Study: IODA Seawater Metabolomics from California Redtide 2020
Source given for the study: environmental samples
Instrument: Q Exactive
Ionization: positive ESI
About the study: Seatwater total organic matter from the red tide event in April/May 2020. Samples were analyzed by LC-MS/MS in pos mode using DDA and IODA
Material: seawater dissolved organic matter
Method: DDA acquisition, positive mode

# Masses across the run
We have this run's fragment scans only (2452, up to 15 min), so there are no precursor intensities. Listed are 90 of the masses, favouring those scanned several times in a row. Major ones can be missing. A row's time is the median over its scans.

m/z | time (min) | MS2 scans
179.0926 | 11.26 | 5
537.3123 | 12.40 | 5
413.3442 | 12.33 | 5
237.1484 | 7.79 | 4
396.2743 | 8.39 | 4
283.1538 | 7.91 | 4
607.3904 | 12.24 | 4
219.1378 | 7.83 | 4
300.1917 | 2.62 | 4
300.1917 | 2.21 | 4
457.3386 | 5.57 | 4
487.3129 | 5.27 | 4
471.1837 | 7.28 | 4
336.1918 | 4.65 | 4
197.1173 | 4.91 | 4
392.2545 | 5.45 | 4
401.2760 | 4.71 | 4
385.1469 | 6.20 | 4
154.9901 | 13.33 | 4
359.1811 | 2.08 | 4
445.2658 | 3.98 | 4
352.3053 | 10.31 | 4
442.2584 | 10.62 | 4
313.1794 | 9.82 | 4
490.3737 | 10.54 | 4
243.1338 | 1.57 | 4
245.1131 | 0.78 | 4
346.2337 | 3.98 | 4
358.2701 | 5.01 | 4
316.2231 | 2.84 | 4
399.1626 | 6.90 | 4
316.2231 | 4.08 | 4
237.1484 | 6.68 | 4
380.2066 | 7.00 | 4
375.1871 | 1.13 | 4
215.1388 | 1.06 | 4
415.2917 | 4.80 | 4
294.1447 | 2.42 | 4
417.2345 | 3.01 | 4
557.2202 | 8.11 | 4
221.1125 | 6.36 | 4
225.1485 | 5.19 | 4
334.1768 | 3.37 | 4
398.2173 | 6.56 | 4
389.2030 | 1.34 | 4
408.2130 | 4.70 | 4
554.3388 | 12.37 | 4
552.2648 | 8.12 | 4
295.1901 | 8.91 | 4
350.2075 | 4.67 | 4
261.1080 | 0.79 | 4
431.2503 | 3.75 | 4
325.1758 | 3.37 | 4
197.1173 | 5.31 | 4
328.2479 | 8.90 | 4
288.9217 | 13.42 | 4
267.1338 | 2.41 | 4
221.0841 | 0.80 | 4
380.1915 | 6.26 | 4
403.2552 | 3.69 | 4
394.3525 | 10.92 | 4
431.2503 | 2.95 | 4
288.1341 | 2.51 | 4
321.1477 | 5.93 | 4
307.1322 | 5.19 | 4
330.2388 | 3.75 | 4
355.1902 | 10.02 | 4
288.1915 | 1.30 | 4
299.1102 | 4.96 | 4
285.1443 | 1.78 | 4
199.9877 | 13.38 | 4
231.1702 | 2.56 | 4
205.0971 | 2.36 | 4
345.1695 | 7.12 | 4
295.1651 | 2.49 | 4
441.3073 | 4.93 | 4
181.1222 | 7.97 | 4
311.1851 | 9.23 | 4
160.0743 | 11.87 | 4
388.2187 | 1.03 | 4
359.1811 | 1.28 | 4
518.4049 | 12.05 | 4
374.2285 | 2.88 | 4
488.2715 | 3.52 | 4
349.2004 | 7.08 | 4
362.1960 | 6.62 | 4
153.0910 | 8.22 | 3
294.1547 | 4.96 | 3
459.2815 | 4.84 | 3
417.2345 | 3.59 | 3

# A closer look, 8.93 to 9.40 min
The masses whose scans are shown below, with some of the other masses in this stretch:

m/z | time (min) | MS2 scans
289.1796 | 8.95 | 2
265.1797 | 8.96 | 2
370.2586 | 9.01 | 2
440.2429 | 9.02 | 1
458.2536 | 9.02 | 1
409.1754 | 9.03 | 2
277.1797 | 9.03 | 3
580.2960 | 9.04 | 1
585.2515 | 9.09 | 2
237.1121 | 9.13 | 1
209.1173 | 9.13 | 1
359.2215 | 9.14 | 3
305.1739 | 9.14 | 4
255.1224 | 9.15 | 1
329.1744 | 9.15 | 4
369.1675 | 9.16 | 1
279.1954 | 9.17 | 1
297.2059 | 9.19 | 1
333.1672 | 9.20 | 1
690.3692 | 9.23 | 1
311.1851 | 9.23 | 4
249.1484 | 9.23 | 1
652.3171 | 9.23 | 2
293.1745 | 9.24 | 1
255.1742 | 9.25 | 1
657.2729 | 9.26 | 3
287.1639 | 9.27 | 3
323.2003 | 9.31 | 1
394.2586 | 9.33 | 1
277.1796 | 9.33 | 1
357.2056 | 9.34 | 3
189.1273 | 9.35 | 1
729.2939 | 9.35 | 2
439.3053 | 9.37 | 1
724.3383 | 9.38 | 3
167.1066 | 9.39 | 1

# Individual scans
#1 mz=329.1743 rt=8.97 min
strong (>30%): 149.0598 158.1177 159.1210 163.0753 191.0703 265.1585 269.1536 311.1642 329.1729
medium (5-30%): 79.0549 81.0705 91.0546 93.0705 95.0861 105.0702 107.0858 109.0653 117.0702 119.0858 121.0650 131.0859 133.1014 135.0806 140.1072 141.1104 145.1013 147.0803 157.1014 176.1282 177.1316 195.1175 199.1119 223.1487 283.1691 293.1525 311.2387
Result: Neutral losses: H2O to 311.1642, CH2O2 to 283.1691, C2H4O2 to 269.1536, CH2O2 + H2O to 265.1585. Low-mass fragments fit 158.1177 C8H16NO2+, 157.1014 C12H13+, 145.1013 C11H13+, 140.1072 C8H14NO+, 135.0806 C9H11O+, 133.1014 C10H13+, 131.0859 C10H11+, 121.0650 C8H9O+, 119.0858 C9H11+, 117.0702 C9H9+, 109.0653 C7H9O+, 107.0858 C8H11+, 105.0702 C8H9+, 95.0861 C7H11+, 93.0705 C7H9+, 91.0546 C7H7+, 81.0705 C6H9+.

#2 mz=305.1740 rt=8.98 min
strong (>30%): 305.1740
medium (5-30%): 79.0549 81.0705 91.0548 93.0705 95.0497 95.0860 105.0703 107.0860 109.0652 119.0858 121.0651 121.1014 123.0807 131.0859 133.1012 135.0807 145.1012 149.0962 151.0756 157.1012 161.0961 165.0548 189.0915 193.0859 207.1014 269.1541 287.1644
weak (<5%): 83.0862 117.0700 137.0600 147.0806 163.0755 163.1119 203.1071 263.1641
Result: Composition C18H25O4+; not identified further. Confidence 1.00.
Annotated peaks:
79.0549 C6H7+
81.0705 C6H9+
83.0862 C6H11+
91.0548 C7H7+
93.0705 C7H9+
95.0497 C6H7O+
95.0860 C7H11+
105.0703 C8H9+
107.0860 C8H11+
109.0652 C7H9O+
117.0700 C9H9+
119.0858 C9H11+
121.0651 C8H9O+
121.1014 C9H13+
123.0807 C8H11O+
131.0859 C10H11+
133.1012 C10H13+
135.0807 C9H11O+
137.0600 C8H9O2+
145.1012 C11H13+
147.0806 C10H11O+
149.0962 C10H13O+
151.0756 C9H11O2+
157.1012 C12H13+
161.0961 C11H13O+
163.0755 C10H11O2+
163.1119 C11H15O+
165.0548 C9H9O3+
189.0915 C12H13O2+
193.0859 C11H13O3+
203.1071 C13H15O2+
207.1014 C12H15O3+
263.1641 C16H23O3+
269.1541 C18H21O2+
287.1644 C18H23O3+
305.1740 precursor

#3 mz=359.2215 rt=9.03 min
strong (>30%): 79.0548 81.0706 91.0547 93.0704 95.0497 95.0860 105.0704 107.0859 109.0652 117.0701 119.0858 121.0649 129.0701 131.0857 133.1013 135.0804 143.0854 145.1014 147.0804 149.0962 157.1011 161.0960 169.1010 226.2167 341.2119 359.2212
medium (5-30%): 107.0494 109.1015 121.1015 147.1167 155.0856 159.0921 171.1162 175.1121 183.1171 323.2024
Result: Composition C22H31O4+; not identified further. Confidence 1.00.
Annotated peaks:
79.0548 C6H7+
81.0706 C6H9+
91.0547 C7H7+
93.0704 C7H9+
95.0497 C6H7O+
95.0860 C7H11+
105.0704 C8H9+
107.0494 C7H7O+
107.0859 C8H11+
109.0652 C7H9O+
109.1015 C8H13+
117.0701 C9H9+
119.0858 C9H11+
121.0649 C8H9O+
121.1015 C9H13+
129.0701 C10H9+
131.0857 C10H11+
133.1013 C10H13+
135.0804 C9H11O+
143.0854 C11H11+
145.1014 C11H13+
147.0804 C10H11O+
147.1167 C11H15+
149.0962 C10H13O+
155.0856 C12H11+
157.1011 C12H13+
161.0960 C11H13O+
169.1010 C13H13+
171.1162 C13H15+
175.1121 C12H15O+
183.1171 C14H15+
341.2119 C22H29O3+
359.2212 precursor

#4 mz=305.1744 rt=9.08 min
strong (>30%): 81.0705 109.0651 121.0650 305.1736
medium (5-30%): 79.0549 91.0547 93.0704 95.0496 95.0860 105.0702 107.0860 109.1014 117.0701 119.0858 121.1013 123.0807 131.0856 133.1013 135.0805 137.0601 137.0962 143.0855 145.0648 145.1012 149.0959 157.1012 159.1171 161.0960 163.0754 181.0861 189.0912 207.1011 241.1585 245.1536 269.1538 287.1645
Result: Composition C18H25O4+; not identified further. Confidence 1.00.
Annotated peaks:
79.0549 C6H7+
81.0705 C6H9+
91.0547 C7H7+
93.0704 C7H9+
95.0496 C6H7O+
95.0860 C7H11+
105.0702 C8H9+
107.0860 C8H11+
109.0651 C7H9O+
109.1014 C8H13+
117.0701 C9H9+
119.0858 C9H11+
121.0650 C8H9O+
121.1013 C9H13+
123.0807 C8H11O+
131.0856 C10H11+
133.1013 C10H13+
135.0805 C9H11O+
137.0601 C8H9O2+
137.0962 C9H13O+
143.0855 C11H11+
145.0648 C10H9O+
145.1012 C11H13+
149.0959 C10H13O+
157.1012 C12H13+
159.1171 C12H15+
161.0960 C11H13O+
163.0754 C10H11O2+
181.0861 C10H13O3+
189.0912 C12H13O2+
207.1011 C12H15O3+
241.1585 C17H21O+
245.1536 C16H21O2+
269.1538 C18H21O2+
287.1645 C18H23O3+
305.1736 precursor

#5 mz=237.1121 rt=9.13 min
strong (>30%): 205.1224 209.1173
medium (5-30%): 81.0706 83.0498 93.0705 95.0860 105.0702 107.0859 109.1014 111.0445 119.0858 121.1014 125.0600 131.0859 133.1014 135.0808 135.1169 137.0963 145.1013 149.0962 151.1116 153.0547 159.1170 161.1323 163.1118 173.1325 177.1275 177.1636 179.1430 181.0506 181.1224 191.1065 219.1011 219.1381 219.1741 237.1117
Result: Composition C13H17O4+; not identified further. Confidence 0.99.
Annotated peaks:
81.0706 C6H9+
83.0498 C5H7O+
93.0705 C7H9+
95.0860 C7H11+
105.0702 C8H9+
107.0859 C8H11+
109.1014 C8H13+
111.0445 C6H7O2+
119.0858 C9H11+
121.1014 C9H13+
125.0600 C7H9O2+
131.0859 C10H11+
133.1014 C10H13+
135.0808 C9H11O+
135.1169 C10H15+
137.0963 C9H13O+
145.1013 C11H13+
149.0962 C10H13O+
151.1116 C10H15O+
153.0547 C8H9O3+
159.1170 C12H15+
163.1118 C11H15O+
181.0506 C9H9O4+
181.1224 C11H17O2+
191.1065 C12H15O2+
209.1173 C12H17O3+
219.1011 C13H15O3+
237.1117 precursor

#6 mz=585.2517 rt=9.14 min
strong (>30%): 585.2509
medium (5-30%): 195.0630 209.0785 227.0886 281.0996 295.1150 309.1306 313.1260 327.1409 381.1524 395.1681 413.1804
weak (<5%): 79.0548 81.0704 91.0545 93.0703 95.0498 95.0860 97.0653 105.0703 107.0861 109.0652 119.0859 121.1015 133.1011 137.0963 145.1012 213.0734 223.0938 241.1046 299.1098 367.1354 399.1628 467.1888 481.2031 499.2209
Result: Likely formula C26H42O13 ([M+Na]+, ion C26H42NaO13+). Confidence 0.96.
Annotated peaks:
79.0548 C6H7+
81.0704 C6H9+
91.0545 C7H7+
93.0703 C7H9+
95.0498 C6H7O+
95.0860 C7H11+
97.0653 C6H9O+
105.0703 C8H9+
107.0861 C8H11+
109.0652 C7H9O+
119.0859 C9H11+
121.1015 C9H13+
133.1011 C10H13+
137.0963 C9H13O+
145.1012 C11H13+
195.0630 C8H12NaO4+
209.0785 C9H14NaO4+
213.0734 C8H14NaO5+
223.0938 C10H16NaO4+
227.0886 C9H16NaO5+
241.1046 C10H18NaO5+
281.0996 C12H18NaO6+
295.1150 C13H20NaO6+
299.1098 C12H20NaO7+
309.1306 C14H22NaO6+
313.1260 C13H22NaO7+
327.1409 C14H24NaO7+
381.1524 C17H26NaO8+
395.1681 C18H28NaO8+
399.1628 C17H28NaO9+
413.1804 C20H29O9+
467.1888 C21H32NaO10+
585.2509 precursor

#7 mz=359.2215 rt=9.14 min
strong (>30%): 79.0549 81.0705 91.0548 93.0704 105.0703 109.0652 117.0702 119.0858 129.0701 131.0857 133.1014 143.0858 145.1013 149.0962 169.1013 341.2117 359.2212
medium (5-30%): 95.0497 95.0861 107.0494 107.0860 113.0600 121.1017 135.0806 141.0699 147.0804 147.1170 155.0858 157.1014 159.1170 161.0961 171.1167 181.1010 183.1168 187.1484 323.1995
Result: Likely formula C22H30O4 ([M+H]+, ion C22H31O4+). Confidence 0.90.
Annotated peaks:
79.0549 C6H7+
81.0705 C6H9+
91.0548 C7H7+
93.0704 C7H9+
95.0497 C6H7O+
95.0861 C7H11+
105.0703 C8H9+
107.0494 C7H7O+
107.0860 C8H11+
109.0652 C7H9O+
113.0600 C6H9O2+
117.0702 C9H9+
119.0858 C9H11+
121.1017 C9H13+
129.0701 C10H9+
131.0857 C10H11+
133.1014 C10H13+
135.0806 C9H11O+
141.0699 C11H9+
143.0858 C11H11+
145.1013 C11H13+
147.0804 C10H11O+
147.1170 C11H15+
149.0962 C10H13O+
155.0858 C12H11+
157.1014 C12H13+
159.1170 C12H15+
161.0961 C11H13O+
169.1013 C13H13+
171.1167 C13H15+
181.1010 C14H13+
183.1168 C14H15+
187.1484 C14H19+
341.2117 C22H29O3+
359.2212 precursor

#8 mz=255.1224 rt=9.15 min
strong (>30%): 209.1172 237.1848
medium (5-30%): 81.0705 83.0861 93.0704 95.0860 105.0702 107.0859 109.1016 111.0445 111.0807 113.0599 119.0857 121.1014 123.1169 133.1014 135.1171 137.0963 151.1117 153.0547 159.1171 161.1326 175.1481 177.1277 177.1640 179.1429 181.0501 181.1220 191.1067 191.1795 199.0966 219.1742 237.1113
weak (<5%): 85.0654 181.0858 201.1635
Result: Likely formula C13H18O5 ([M+H]+, ion C13H19O5+). Confidence 0.98.
Annotated peaks:
81.0705 C6H9+
83.0861 C6H11+
85.0654 C5H9O+
93.0704 C7H9+
95.0860 C7H11+
105.0702 C8H9+
107.0859 C8H11+
109.1016 C8H13+
111.0445 C6H7O2+
111.0807 C7H11O+
113.0599 C6H9O2+
119.0857 C9H11+
121.1014 C9H13+
123.1169 C9H15+
133.1014 C10H13+
135.1171 C10H15+
137.0963 C9H13O+
151.1117 C10H15O+
153.0547 C8H9O3+
159.1171 C12H15+
177.1277 C12H17O+
181.0501 C9H9O4+
181.0858 C10H13O3+
181.1220 C11H17O2+
191.1067 C12H15O2+
199.0966 C10H15O4+
209.1172 C12H17O3+

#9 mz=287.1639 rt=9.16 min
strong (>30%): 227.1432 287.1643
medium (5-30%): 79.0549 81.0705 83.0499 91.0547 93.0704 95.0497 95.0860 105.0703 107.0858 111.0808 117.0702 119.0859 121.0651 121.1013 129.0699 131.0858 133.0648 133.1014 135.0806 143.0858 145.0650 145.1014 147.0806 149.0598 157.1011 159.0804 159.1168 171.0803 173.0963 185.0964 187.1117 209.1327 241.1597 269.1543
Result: Composition C18H23O3+; not identified further. Confidence 1.00.
Annotated peaks:
79.0549 C6H7+
81.0705 C6H9+
83.0499 C5H7O+
91.0547 C7H7+
93.0704 C7H9+
95.0497 C6H7O+
95.0860 C7H11+
105.0703 C8H9+
107.0858 C8H11+
111.0808 C7H11O+
117.0702 C9H9+
119.0859 C9H11+
121.0651 C8H9O+
121.1013 C9H13+
129.0699 C10H9+
131.0858 C10H11+
133.0648 C9H9O+
133.1014 C10H13+
135.0806 C9H11O+
143.0858 C11H11+
145.0650 C10H9O+
145.1014 C11H13+
147.0806 C10H11O+
149.0598 C9H9O2+
157.1011 C12H13+
159.0804 C11H11O+
159.1168 C12H15+
171.0803 C12H11O+
173.0963 C12H13O+
185.0964 C13H13O+
187.1117 C13H15O+
209.1327 C16H17+
227.1432 C16H19O+
241.1597 C17H21O+
269.1543 C18H21O2+
287.1643 precursor

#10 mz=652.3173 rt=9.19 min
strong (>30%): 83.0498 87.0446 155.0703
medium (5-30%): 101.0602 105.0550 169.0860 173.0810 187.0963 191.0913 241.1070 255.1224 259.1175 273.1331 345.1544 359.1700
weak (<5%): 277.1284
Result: Likely formula C29H46O15 ([M+NH4]+, ion C29H50NO15+). Confidence 0.99. Likely class: Carboxylic acids and derivatives.
Annotated peaks:
83.0498 C5H7O+
87.0446 C4H7O2+
101.0602 C5H9O2+
105.0550 C4H9O3+
155.0703 C8H11O3+
169.0860 C9H13O3+
173.0810 C8H13O4+
187.0963 C9H15O4+
191.0913 C8H15O5+
241.1070 C12H17O5+
255.1224 C13H19O5+
259.1175 C12H19O6+
273.1331 C13H21O6+
277.1284 C12H21O7+
345.1544 C16H25O8+
359.1700 C17H27O8+

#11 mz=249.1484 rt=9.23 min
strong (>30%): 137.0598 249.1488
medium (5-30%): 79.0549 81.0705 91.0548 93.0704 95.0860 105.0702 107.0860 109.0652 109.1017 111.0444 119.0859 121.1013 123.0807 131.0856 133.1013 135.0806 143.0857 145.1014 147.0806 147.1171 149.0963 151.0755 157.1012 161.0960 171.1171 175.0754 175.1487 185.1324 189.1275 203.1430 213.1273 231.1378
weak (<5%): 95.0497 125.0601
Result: Likely formula C15H20O3 ([M+H]+, ion C15H21O3+). Confidence 0.80.
Annotated peaks:
79.0549 C6H7+
81.0705 C6H9+
91.0548 C7H7+
93.0704 C7H9+
95.0497 C6H7O+
95.0860 C7H11+
105.0702 C8H9+
107.0860 C8H11+
109.0652 C7H9O+
109.1017 C8H13+
111.0444 C6H7O2+
119.0859 C9H11+
121.1013 C9H13+
123.0807 C8H11O+
125.0601 C7H9O2+
131.0856 C10H11+
133.1013 C10H13+
135.0806 C9H11O+
137.0598 C8H9O2+
143.0857 C11H11+
145.1014 C11H13+
147.0806 C10H11O+
147.1171 C11H15+
149.0963 C10H13O+
151.0755 C9H11O2+
157.1012 C12H13+
161.0960 C11H13O+
171.1171 C13H15+
175.0754 C11H11O2+
175.1487 C13H19+
185.1324 C14H17+
189.1275 C13H17O+
203.1430 C14H19O+
213.1273 C15H17O+
231.1378 C15H19O2+
249.1488 precursor

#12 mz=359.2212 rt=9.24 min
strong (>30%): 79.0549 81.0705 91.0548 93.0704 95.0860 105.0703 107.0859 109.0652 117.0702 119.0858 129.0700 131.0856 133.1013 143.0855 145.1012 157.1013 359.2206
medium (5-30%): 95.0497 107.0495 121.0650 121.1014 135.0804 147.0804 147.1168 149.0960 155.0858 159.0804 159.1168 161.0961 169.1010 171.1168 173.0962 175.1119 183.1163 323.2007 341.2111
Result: Likely formula C22H30O4 ([M+H]+, ion C22H31O4+). Confidence 0.96.
Annotated peaks:
79.0549 C6H7+
81.0705 C6H9+
91.0548 C7H7+
93.0704 C7H9+
95.0497 C6H7O+
95.0860 C7H11+
105.0703 C8H9+
107.0495 C7H7O+
107.0859 C8H11+
109.0652 C7H9O+
117.0702 C9H9+
119.0858 C9H11+
121.0650 C8H9O+
121.1014 C9H13+
129.0700 C10H9+
131.0856 C10H11+
133.1013 C10H13+
135.0804 C9H11O+
143.0855 C11H11+
145.1012 C11H13+
147.0804 C10H11O+
147.1168 C11H15+
149.0960 C10H13O+
155.0858 C12H11+
157.1013 C12H13+
159.0804 C11H11O+
159.1168 C12H15+
161.0961 C11H13O+
169.1010 C13H13+
171.1168 C13H15+
173.0962 C12H13O+
175.1119 C12H15O+
183.1163 C14H15+
323.2007 C22H27O2+
341.2111 C22H29O3+
359.2206 precursor
Structure candidates for C22H30O4 [M+H]+, most likely first:
Canrenoic acid, CC12CCC(=O)C=C1C=CC1C2CCC2(C)C1CCC2(O)CCC(=O)O 0.24
13-epi-13-J4-NeuroP, CCC1C(=O)C=CC1C=CC(O)CC=CCC=CCC=CCCC(=O)O 0.04
none of these 0.72

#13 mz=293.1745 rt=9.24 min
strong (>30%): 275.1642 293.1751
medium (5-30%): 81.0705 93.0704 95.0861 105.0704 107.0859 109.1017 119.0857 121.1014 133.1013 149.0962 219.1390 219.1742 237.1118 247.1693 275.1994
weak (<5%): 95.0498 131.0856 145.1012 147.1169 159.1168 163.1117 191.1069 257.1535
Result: Likely formula C17H24O4 ([M+H]+, ion C17H25O4+). Confidence 0.79.
Annotated peaks:
81.0705 C6H9+
93.0704 C7H9+
95.0498 C6H7O+
95.0861 C7H11+
105.0704 C8H9+
107.0859 C8H11+
109.1017 C8H13+
119.0857 C9H11+
121.1014 C9H13+
131.0856 C10H11+
133.1013 C10H13+
145.1012 C11H13+
147.1169 C11H15+
149.0962 C10H13O+
159.1168 C12H15+
163.1117 C11H15O+
191.1069 C12H15O2+
219.1390 C14H19O2+
219.1742 C15H23O+
237.1118 C13H17O4+
247.1693 C16H23O2+
257.1535 C17H21O2+
275.1642 C17H23O3+
293.1751 precursor

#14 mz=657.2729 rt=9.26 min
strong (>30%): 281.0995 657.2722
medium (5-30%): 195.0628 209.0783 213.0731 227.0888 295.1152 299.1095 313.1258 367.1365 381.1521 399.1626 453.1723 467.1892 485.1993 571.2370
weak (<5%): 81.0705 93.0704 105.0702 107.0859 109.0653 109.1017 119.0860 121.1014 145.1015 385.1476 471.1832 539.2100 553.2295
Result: Comes out with scan 10, and the two masses fit one molecule, C29H46O15, as [M+NH4]+ there and [M+Na]+ here. That would make the ion C29H46NaO15+.
Annotated peaks:
81.0705 C6H9+
93.0704 C7H9+
105.0702 C8H9+
107.0859 C8H11+
109.0653 C7H9O+
109.1017 C8H13+
119.0860 C9H11+
121.1014 C9H13+
145.1015 C11H13+
195.0628 C8H12NaO4+
209.0783 C9H14NaO4+
213.0731 C8H14NaO5+
227.0888 C9H16NaO5+
281.0995 C12H18NaO6+
295.1152 C13H20NaO6+
299.1095 C12H20NaO7+
313.1258 C13H22NaO7+
367.1365 C16H24NaO8+
381.1521 C17H26NaO8+
385.1476 C16H26NaO9+
399.1626 C17H28NaO9+
453.1723 C20H30NaO10+
467.1892 C21H32NaO10+
471.1832 C20H32NaO11+
485.1993 C21H34NaO11+
539.2100 C24H36NaO12+
553.2295 C27H37O12+
571.2370 C25H40NaO13+
657.2722 precursor

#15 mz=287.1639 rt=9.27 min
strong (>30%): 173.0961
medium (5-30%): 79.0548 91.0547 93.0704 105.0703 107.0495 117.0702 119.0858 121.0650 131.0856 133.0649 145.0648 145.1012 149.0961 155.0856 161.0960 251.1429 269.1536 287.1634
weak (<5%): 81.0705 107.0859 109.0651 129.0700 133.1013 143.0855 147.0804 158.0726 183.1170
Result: Composition C18H23O3+; not identified further. Confidence 1.00.
Annotated peaks:
79.0548 C6H7+
81.0705 C6H9+
91.0547 C7H7+
93.0704 C7H9+
105.0703 C8H9+
107.0495 C7H7O+
107.0859 C8H11+
109.0651 C7H9O+
117.0702 C9H9+
119.0858 C9H11+
121.0650 C8H9O+
129.0700 C10H9+
131.0856 C10H11+
133.0649 C9H9O+
133.1013 C10H13+
143.0855 C11H11+
145.0648 C10H9O+
145.1012 C11H13+
147.0804 C10H11O+
149.0961 C10H13O+
155.0856 C12H11+
161.0960 C11H13O+
173.0961 C12H13O+
183.1170 C14H15+
251.1429 C18H19O+
269.1536 C18H21O2+
287.1634 precursor

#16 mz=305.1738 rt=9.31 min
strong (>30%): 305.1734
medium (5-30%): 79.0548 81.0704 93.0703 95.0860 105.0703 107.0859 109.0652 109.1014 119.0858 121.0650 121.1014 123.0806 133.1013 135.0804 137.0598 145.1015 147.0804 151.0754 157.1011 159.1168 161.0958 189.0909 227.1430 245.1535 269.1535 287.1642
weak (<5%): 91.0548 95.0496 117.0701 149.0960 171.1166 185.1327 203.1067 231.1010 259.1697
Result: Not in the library, but it fragments like parthenolide (C=C1C(=O)OC2C1CCC(C)=CCCC1(C)OC21) offset by +56.0262 = +C3H4O. 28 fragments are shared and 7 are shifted. That gives C18H24O4 ([M+H]+). Treat the relationship as a lead only.
Annotated peaks:
79.0548 C6H7+
81.0704 C6H9+
91.0548 C7H7+
93.0703 C7H9+
95.0860 C7H11+
105.0703 C8H9+
107.0859 C8H11+
109.0652 C7H9O+
109.1014 C8H13+
117.0701 C9H9+
119.0858 C9H11+
121.0650 C8H9O+
121.1014 C9H13+
123.0806 C8H11O+
133.1013 C10H13+
135.0804 C9H11O+
137.0598 C8H9O2+
145.1015 C11H13+
147.0804 C10H11O+
149.0960 C10H13O+
151.0754 C9H11O2+
157.1011 C12H13+
159.1168 C12H15+
161.0958 C11H13O+
171.1166 C13H15+
185.1327 C14H17+
189.0909 C12H13O2+
203.1067 C13H15O2+
227.1430 C16H19O+
231.1010 C14H15O3+
245.1535 C16H21O2+
259.1697 C17H23O2+
269.1535 C18H21O2+
287.1642 C18H23O3+
305.1734 precursor

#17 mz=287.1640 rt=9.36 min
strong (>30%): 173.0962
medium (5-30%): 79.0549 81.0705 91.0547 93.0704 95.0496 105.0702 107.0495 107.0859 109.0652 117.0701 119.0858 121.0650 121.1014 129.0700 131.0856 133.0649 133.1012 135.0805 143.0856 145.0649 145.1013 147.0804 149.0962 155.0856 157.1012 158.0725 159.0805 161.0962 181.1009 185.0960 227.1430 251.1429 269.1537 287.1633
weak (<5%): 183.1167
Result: Composition C18H23O3+; not identified further. Confidence 1.00.
Annotated peaks:
79.0549 C6H7+
81.0705 C6H9+
91.0547 C7H7+
93.0704 C7H9+
95.0496 C6H7O+
105.0702 C8H9+
107.0495 C7H7O+
107.0859 C8H11+
109.0652 C7H9O+
117.0701 C9H9+
119.0858 C9H11+
121.0650 C8H9O+
121.1014 C9H13+
129.0700 C10H9+
131.0856 C10H11+
133.0649 C9H9O+
133.1012 C10H13+
135.0805 C9H11O+
143.0856 C11H11+
145.0649 C10H9O+
145.1013 C11H13+
147.0804 C10H11O+
149.0962 C10H13O+
155.0856 C12H11+
157.1012 C12H13+
159.0805 C11H11O+
161.0962 C11H13O+
173.0962 C12H13O+
181.1009 C14H13+
183.1167 C14H15+
185.0960 C13H13O+
227.1430 C16H19O+
251.1429 C18H19O+
269.1537 C18H21O2+
287.1633 precursor

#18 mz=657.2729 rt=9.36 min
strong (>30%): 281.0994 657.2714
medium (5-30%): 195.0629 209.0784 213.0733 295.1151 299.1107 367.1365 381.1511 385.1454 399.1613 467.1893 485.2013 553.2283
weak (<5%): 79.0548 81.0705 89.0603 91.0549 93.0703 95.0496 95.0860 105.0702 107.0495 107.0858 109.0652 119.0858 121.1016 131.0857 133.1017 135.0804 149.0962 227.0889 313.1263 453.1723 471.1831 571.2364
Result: Comes out with scan 10, and together they fit one molecule, C29H46O15, as [M+NH4]+ there and [M+Na]+ here. The ion is then C29H46NaO15+.
Annotated peaks:
79.0548 C6H7+
81.0705 C6H9+
89.0603 C4H9O2+
91.0549 C7H7+
93.0703 C7H9+
95.0496 C6H7O+
95.0860 C7H11+
105.0702 C8H9+
107.0495 C7H7O+
107.0858 C8H11+
109.0652 C7H9O+
119.0858 C9H11+
121.1016 C9H13+
131.0857 C10H11+
133.1017 C10H13+
135.0804 C9H11O+
149.0962 C10H13O+
195.0629 C8H12NaO4+
209.0784 C9H14NaO4+
213.0733 C8H14NaO5+
227.0889 C9H16NaO5+
281.0994 C12H18NaO6+
295.1151 C13H20NaO6+
299.1107 C12H20NaO7+
313.1263 C13H22NaO7+
367.1365 C16H24NaO8+
453.1723 C20H30NaO10+
467.1893 C21H32NaO10+
471.1831 C20H32NaO11+
553.2283 C27H37O12+
571.2364 C25H40NaO13+
657.2714 precursor

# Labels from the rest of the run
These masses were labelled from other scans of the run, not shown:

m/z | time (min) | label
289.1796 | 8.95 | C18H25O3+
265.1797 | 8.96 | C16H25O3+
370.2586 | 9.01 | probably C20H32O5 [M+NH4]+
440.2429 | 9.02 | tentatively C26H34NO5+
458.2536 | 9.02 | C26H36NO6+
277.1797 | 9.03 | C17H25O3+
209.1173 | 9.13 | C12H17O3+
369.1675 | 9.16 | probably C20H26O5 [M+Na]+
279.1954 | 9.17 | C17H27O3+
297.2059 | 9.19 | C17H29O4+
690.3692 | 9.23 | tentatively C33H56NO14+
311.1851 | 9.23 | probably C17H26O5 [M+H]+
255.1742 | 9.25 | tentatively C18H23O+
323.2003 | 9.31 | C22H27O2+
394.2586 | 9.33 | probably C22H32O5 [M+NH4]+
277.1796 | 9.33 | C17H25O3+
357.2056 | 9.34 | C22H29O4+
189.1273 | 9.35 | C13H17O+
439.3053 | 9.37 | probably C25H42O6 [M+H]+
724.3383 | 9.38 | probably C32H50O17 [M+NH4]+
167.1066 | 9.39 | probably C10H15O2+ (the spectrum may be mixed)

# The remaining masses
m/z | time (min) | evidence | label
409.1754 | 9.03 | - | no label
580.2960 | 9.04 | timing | probably [M+NH4]+ of the molecule that gives 585.2515 (C26H42O13)
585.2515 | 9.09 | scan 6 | probably C26H42O13 [M+Na]+
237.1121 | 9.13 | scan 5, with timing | probably [M+H-H2O]+ of the molecule that gives 255.1224 (C13H18O5)
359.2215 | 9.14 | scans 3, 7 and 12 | probably C22H30O4 [M+H]+
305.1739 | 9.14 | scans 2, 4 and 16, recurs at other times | probably C18H24O4 [M+H]+ (perhaps background, or a peak's tail)
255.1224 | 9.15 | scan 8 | probably C13H18O5 [M+H]+
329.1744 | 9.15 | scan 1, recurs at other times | no label (perhaps background, or a peak's tail)
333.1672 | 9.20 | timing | probably [M+Na]+ of the molecule that gives 311.1851 (C17H26O5)
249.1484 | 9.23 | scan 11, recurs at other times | probably C15H20O3 [M+H]+ (perhaps background, or a peak's tail)
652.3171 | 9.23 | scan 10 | probably C29H46O15 [M+NH4]+
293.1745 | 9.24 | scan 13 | probably C17H24O4 [M+H]+
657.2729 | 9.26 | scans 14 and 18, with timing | probably [M+Na]+ of the molecule that gives 652.3171 (C29H46O15)
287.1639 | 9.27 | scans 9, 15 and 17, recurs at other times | C18H23O3+ (perhaps background, or a peak's tail)
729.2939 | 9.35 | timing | probably [M+Na]+ of the molecule that gives 724.3383 (C32H50O17)

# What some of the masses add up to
- At 9.09 min, 2 masses probably come from one molecule, C26H42O13: 585.2515 [M+Na]+ and 580.2960 [M+NH4]+.
- At 9.15 min, 2 masses probably come from one molecule, C13H18O5: 255.1224 [M+H]+ and 237.1121 [M+H-H2O]+.
- At 9.23 min, 2 masses probably come from one molecule, C17H26O5: 311.1851 [M+H]+ and 333.1672 [M+Na]+.
- At 9.23 min, 2 masses probably come from one molecule, C29H46O15: 652.3171 [M+NH4]+ and 657.2729 [M+Na]+.
- At 9.38 min, 2 masses probably come from one molecule, C32H50O17: 724.3383 [M+NH4]+ and 729.2939 [M+Na]+.